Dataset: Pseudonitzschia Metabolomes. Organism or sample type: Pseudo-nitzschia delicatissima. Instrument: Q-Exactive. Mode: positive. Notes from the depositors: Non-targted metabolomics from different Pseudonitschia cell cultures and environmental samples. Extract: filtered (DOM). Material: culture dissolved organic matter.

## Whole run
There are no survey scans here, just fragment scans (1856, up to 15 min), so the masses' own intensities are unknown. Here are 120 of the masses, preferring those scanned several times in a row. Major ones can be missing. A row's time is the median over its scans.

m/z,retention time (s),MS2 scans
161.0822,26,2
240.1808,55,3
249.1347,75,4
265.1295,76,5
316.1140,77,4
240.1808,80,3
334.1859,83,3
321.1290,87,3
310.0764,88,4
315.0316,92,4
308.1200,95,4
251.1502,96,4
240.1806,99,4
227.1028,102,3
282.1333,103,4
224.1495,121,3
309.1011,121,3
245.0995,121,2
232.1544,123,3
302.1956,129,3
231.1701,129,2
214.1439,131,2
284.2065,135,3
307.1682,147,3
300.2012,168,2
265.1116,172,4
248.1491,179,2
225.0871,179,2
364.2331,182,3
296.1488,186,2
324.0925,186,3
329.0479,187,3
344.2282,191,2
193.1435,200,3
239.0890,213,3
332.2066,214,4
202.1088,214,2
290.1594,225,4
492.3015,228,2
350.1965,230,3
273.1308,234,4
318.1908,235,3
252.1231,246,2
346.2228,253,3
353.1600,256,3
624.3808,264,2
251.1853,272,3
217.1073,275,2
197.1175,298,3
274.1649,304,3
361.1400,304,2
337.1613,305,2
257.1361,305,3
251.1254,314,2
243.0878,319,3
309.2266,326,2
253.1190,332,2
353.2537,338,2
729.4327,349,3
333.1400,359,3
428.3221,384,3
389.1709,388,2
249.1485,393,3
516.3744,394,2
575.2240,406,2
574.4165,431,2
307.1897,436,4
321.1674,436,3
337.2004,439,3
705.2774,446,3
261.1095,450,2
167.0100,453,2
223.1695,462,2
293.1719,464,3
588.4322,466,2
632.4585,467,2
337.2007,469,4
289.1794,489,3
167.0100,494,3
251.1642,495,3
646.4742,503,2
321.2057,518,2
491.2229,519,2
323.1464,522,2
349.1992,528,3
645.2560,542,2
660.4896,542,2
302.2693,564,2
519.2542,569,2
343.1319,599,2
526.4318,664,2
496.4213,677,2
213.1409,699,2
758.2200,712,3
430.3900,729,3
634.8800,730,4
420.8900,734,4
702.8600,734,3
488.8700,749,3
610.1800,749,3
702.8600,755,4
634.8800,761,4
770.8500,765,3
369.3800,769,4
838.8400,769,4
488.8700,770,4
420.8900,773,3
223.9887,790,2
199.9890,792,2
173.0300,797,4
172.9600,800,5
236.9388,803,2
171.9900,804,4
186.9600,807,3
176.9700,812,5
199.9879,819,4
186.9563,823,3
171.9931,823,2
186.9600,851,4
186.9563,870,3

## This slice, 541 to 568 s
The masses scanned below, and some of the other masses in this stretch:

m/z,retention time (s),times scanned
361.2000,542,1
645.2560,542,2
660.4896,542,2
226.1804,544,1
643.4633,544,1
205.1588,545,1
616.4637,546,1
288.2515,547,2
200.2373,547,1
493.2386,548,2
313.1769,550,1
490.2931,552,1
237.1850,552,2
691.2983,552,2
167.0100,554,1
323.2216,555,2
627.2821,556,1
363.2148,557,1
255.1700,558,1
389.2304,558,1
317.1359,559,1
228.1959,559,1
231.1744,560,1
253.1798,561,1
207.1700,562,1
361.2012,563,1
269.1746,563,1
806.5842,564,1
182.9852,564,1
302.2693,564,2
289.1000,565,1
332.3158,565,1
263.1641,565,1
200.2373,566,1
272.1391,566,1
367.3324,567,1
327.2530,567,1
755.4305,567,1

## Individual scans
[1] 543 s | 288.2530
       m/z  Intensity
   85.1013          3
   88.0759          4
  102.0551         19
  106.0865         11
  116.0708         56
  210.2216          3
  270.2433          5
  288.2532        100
Tentatively 2-(dodecylamino)-3-hydroxybutanoic acid, CCCCCCCCCCCCNC(C(=O)O)C(C)O or a related isomer (C16H33NO3, [M+H]+).
Peaks:
- 288.2532 C16H34NO3+ precursor
- 270.2433 C16H32NO2+
- 210.2216 C14H28N+
- 116.0708 C5H10NO2+
- 106.0865 C4H12NO2+
- 102.0551 C4H8NO2+
- 88.0759 C4H10NO+
- 85.1013 C6H13+

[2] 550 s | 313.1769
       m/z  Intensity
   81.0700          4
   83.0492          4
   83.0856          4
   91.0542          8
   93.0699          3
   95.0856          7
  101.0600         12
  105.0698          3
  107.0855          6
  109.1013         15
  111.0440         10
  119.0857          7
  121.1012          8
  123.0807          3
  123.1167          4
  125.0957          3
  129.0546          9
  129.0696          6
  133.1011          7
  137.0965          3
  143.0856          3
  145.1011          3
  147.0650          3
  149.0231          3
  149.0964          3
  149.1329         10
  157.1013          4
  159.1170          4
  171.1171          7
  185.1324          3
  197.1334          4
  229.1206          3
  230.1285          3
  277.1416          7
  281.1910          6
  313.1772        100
Candidate ion formulas, none certain: C13H30O6P+, score 0.08. Fragments with one fitting formula: 171.1171 C13H15+, 159.1170 C12H15+, 157.1013 C12H13+, 149.1329 C11H17+, 149.0964 C10H13O+, 145.1011 C11H13+, 143.0856 C11H11+, 137.0965 C9H13O+, 133.1011 C10H13+, 129.0696 C10H9+, 123.1167 C9H15+, 123.0807 C8H11O+, 121.1012 C9H13+, 119.0857 C9H11+, 109.1013 C8H13+, 107.0855 C8H11+, 105.0698 C8H9+, 101.0600 C5H9O2+, 95.0856 C7H11+, 93.0699 C7H9+, 91.0542 C7H7+, 83.0856 C6H11+, 83.0492 C5H7O+, 81.0700 C6H9+. Possible markers: 91.0542 (benzyl or tropylium).

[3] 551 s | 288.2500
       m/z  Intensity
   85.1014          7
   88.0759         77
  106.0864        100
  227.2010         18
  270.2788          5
Fragments with one fitting formula: 88.0759 C4H10NO+, 85.1014 C6H13+.

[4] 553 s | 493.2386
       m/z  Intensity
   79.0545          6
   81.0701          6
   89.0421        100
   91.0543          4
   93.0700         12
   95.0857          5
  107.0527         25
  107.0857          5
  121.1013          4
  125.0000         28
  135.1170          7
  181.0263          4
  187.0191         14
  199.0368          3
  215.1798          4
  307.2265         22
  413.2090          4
Fragments with one fitting formula: 135.1170 C10H15+, 107.0857 C8H11+, 93.0700 C7H9+, 81.0701 C6H9+, 79.0545 C6H7+.

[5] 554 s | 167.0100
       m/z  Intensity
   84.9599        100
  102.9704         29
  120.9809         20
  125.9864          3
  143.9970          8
Reads as calcium adduct ion (CaC3H8N2O2Na+).

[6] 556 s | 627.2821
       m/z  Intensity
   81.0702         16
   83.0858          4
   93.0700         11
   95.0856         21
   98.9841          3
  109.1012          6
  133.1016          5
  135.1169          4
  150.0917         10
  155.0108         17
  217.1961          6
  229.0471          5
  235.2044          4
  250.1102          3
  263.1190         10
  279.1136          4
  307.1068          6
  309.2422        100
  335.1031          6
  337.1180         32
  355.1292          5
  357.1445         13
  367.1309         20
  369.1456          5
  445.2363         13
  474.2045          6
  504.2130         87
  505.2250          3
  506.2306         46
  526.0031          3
Ion C35H39N4O7+, likely [M+H]+ of C35H38N4O7; structure open.
Candidates for C35H38N4O7 [M+H]+, with the chance of each:
- C=CC1=C(C)C(CC2=NC(=C3C4=NC(=Cc5[nH]c(C=O)c(C)c5CC)C(C)=C4C(=O)C3C(=O)OC)C(CCC(=O)O)C2C)NC1=O, p=0.19
- none of these, p=0.81
Peaks:
- 504.2130 C28H30N3O6+
- 369.1456 C20H21N2O5+
- 367.1309 C20H19N2O5+
- 357.1445 C19H21N2O5+
- 355.1292 C19H19N2O5+
- 337.1180 C19H17N2O4+
- 335.1031 C19H15N2O4+
- 307.1068 C18H15N2O3+
- 279.1136 C17H15N2O2+
- 263.1190 C17H15N2O+
- 217.1961 C16H25+
- 150.0917 C9H12NO+
- 135.1169 C10H15+
- 133.1016 C10H13+
- 109.1012 C8H13+
- 95.0856 C7H11+
- 93.0700 C7H9+
- 81.0702 C6H9+

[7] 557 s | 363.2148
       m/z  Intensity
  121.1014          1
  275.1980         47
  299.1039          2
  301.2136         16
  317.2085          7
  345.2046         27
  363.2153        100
Ion C19H32NaO5+, likely [M+Na]+ of C19H32O5; structure open.
Peaks:
- 363.2153 C19H32NaO5+ precursor
- 345.2046 C19H30NaO4+
- 317.2085 C18H30NaO3+
- 301.2136 C18H30NaO2+
- 275.1980 C16H28NaO2+

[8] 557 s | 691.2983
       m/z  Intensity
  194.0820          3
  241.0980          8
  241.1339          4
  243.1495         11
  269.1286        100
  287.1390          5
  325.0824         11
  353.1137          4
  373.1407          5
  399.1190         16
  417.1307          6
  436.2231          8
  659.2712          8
Ion formula probably C36H43N4O10+.
Peaks:
- 659.2712 C35H39N4O9+
- 436.2231 C25H30N3O4+
- 417.1307 C20H21N2O8+
- 399.1190 C20H19N2O7+
- 373.1407 C19H21N2O6+
- 325.0824 C17H13N2O5+
- 287.1390 C16H19N2O3+
- 269.1286 C16H17N2O2+
- 243.1495 C15H19N2O+
- 241.1339 C15H17N2O+
- 241.0980 C14H13N2O2+

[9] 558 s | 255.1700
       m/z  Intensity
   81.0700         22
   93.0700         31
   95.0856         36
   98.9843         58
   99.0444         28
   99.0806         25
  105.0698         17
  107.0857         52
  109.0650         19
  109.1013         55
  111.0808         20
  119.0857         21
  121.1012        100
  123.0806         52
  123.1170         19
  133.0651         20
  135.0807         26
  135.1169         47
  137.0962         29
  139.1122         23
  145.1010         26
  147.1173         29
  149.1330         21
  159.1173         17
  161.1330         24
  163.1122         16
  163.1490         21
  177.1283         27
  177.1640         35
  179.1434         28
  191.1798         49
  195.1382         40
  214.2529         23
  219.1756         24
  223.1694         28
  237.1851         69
Fragments with one fitting formula: 163.1122 C11H15O+, 149.1330 C11H17+, 147.1173 C11H15+, 145.1010 C11H13+, 139.1122 C9H15O+, 137.0962 C9H13O+, 135.1169 C10H15+, 135.0807 C9H11O+, 123.1170 C9H15+, 123.0806 C8H11O+, 121.1012 C9H13+, 119.0857 C9H11+, 111.0808 C7H11O+, 109.1013 C8H13+, 109.0650 C7H9O+, 107.0857 C8H11+, 105.0698 C8H9+, 99.0806 C6H11O+, 99.0444 C5H7O2+, 95.0856 C7H11+, 93.0700 C7H9+, 81.0700 C6H9+.

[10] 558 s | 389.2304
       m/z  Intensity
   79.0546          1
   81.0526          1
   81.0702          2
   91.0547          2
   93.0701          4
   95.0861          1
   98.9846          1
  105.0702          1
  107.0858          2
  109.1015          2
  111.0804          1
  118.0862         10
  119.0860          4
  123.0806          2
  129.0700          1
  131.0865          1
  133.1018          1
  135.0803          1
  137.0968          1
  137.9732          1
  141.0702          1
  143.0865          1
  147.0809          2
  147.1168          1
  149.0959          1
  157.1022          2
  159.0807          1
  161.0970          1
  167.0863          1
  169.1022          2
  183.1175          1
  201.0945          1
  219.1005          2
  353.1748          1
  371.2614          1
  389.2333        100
Fragments with one fitting formula: 169.1022 C13H13+, 147.1168 C11H15+, 141.0702 C11H9+, 137.0968 C9H13O+, 133.1018 C10H13+, 129.0700 C10H9+, 123.0806 C8H11O+, 119.0860 C9H11+, 118.0862 C5H12NO2+, 109.1015 C8H13+, 107.0858 C8H11+, 105.0702 C8H9+, 95.0861 C7H11+, 93.0701 C7H9+, 91.0547 C7H7+, 81.0702 C6H9+, 79.0546 C6H7+. Possible markers: 91.0547 (benzyl or tropylium).

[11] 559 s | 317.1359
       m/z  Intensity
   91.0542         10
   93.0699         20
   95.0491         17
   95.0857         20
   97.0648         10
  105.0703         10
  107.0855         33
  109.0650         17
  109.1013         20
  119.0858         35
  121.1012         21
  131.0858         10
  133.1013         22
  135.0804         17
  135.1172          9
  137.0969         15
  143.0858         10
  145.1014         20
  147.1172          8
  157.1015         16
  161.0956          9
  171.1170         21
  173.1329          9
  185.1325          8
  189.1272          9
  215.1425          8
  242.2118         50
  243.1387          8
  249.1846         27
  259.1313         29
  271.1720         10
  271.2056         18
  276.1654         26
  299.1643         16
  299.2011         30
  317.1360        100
Ion C16H22NaO5+, likely [M+Na]+ of C16H22O5; structure open.
Peaks:
- 317.1360 C16H22NaO5+ precursor
- 259.1313 C14H20NaO3+
- 243.1387 C16H19O2+
- 215.1425 C15H19O+
- 189.1272 C13H17O+
- 185.1325 C14H17+
- 173.1329 C13H17+
- 171.1170 C13H15+
- 161.0956 C11H13O+
- 157.1015 C12H13+
- 147.1172 C11H15+
- 145.1014 C11H13+
- 143.0858 C11H11+
- 137.0969 C9H13O+
- 135.1172 C10H15+
- 135.0804 C9H11O+
- 133.1013 C10H13+
- 131.0858 C10H11+
- 121.1012 C9H13+
- 119.0858 C9H11+
- 109.1013 C8H13+
- 109.0650 C7H9O+
- 107.0855 C8H11+
- 105.0703 C8H9+
- 97.0648 C6H9O+
- 95.0857 C7H11+
- 95.0491 C6H7O+
- 93.0699 C7H9+
- 91.0542 C7H7+

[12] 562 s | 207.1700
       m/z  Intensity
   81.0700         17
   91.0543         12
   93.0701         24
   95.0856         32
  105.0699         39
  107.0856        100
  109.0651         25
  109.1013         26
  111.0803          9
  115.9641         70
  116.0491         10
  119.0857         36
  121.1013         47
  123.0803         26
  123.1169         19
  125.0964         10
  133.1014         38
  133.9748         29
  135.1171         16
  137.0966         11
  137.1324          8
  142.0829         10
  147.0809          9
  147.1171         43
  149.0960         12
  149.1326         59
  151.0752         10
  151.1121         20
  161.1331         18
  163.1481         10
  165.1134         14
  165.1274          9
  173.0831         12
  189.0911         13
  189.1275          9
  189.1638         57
Not annotated.

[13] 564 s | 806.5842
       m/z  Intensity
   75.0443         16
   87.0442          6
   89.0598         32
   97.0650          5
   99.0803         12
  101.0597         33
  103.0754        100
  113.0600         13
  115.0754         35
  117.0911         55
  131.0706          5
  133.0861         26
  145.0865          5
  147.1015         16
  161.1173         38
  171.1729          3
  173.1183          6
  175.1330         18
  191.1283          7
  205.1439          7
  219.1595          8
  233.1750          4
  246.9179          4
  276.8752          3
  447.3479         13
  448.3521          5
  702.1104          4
Ion formula probably C39H84NO15+.
Peaks:
- 233.1750 C12H25O4+
- 219.1595 C11H23O4+
- 205.1439 C10H21O4+
- 191.1283 C9H19O4+
- 175.1330 C9H19O3+
- 173.1183 C9H17O3+
- 161.1173 C8H17O3+
- 147.1015 C7H15O3+
- 145.0865 C7H13O3+
- 133.0861 C6H13O3+
- 131.0706 C6H11O3+
- 117.0911 C6H13O2+
- 115.0754 C6H11O2+
- 113.0600 C6H9O2+
- 103.0754 C5H11O2+
- 101.0597 C5H9O2+
- 99.0803 C6H11O+
- 97.0650 C6H9O+
- 89.0598 C4H9O2+
- 87.0442 C4H7O2+
- 75.0443 C3H7O2+

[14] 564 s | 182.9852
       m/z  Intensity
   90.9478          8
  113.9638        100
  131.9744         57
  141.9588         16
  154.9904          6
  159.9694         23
Reads as inorganic or metal-containing ion.

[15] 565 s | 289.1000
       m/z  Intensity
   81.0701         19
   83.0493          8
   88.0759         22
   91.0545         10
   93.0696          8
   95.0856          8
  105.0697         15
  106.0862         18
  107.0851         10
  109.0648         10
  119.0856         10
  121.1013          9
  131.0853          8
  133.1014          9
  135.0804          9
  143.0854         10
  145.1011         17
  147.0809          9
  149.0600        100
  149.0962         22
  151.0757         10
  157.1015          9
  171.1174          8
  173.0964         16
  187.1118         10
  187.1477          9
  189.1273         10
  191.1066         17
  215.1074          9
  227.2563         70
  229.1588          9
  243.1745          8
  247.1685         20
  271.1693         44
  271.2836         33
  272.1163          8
Fragments with one fitting formula: 171.1174 C13H15+, 157.1015 C12H13+, 149.0962 C10H13O+, 145.1011 C11H13+, 143.0854 C11H11+, 133.1014 C10H13+, 131.0853 C10H11+, 121.1013 C9H13+, 119.0856 C9H11+, 109.0648 C7H9O+, 107.0851 C8H11+, 106.0862 C4H12NO2+, 105.0697 C8H9+, 95.0856 C7H11+, 93.0696 C7H9+, 91.0545 C7H7+, 88.0759 C4H10NO+, 83.0493 C5H7O+, 81.0701 C6H9+.

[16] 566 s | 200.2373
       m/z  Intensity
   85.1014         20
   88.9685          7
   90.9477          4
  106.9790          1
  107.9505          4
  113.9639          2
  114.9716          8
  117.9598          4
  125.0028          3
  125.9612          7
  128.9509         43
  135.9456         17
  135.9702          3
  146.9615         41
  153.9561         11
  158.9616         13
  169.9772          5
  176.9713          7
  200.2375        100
Ion formula probably C13H30N+. This spectrum alone may not be enough to confirm it. Some main peaks are unassigned, so the spectrum may be mixed.

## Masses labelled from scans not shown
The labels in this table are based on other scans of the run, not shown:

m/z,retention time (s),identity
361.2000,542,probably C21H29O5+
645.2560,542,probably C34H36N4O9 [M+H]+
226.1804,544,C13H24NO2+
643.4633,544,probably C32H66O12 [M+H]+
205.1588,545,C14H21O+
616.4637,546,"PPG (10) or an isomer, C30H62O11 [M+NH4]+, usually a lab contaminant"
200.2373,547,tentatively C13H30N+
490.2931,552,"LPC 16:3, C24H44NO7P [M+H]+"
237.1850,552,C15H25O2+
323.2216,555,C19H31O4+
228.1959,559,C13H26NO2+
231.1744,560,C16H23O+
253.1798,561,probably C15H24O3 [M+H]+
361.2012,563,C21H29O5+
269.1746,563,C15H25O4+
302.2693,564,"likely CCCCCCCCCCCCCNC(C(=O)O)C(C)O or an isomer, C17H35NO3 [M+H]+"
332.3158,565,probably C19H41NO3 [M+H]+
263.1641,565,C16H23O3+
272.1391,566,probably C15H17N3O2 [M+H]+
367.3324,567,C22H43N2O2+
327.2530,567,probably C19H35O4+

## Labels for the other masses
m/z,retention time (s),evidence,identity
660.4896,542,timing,probably [M+NH4]+ of the molecule that gives 643.4633 (C32H66O12)
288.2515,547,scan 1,"tentatively 2-(dodecylamino)-3-hydroxybutanoic acid or an isomer, C16H33NO3 [M+H]+"
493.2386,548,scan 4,unassigned
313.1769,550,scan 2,unassigned
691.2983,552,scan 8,tentatively C36H43N4O10+
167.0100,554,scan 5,probably a calcium adduct ion
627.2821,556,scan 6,probably C35H38N4O7 [M+H]+
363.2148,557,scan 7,probably C19H32O5 [M+Na]+
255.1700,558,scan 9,unassigned
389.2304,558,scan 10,unassigned
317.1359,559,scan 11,probably C16H22O5 [M+Na]+
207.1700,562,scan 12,unassigned
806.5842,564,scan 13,tentatively C39H84NO15+
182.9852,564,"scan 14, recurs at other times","probably an inorganic or metal-containing ion (perhaps background, or a peak's tail)"
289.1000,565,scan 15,unassigned
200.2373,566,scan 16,tentatively C13H30N+ (the spectrum may be mixed)
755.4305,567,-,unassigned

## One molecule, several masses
- At 544 s, 2 masses probably come from one molecule, C32H66O12: 643.4633 [M+H]+ and 660.4896 [M+NH4]+.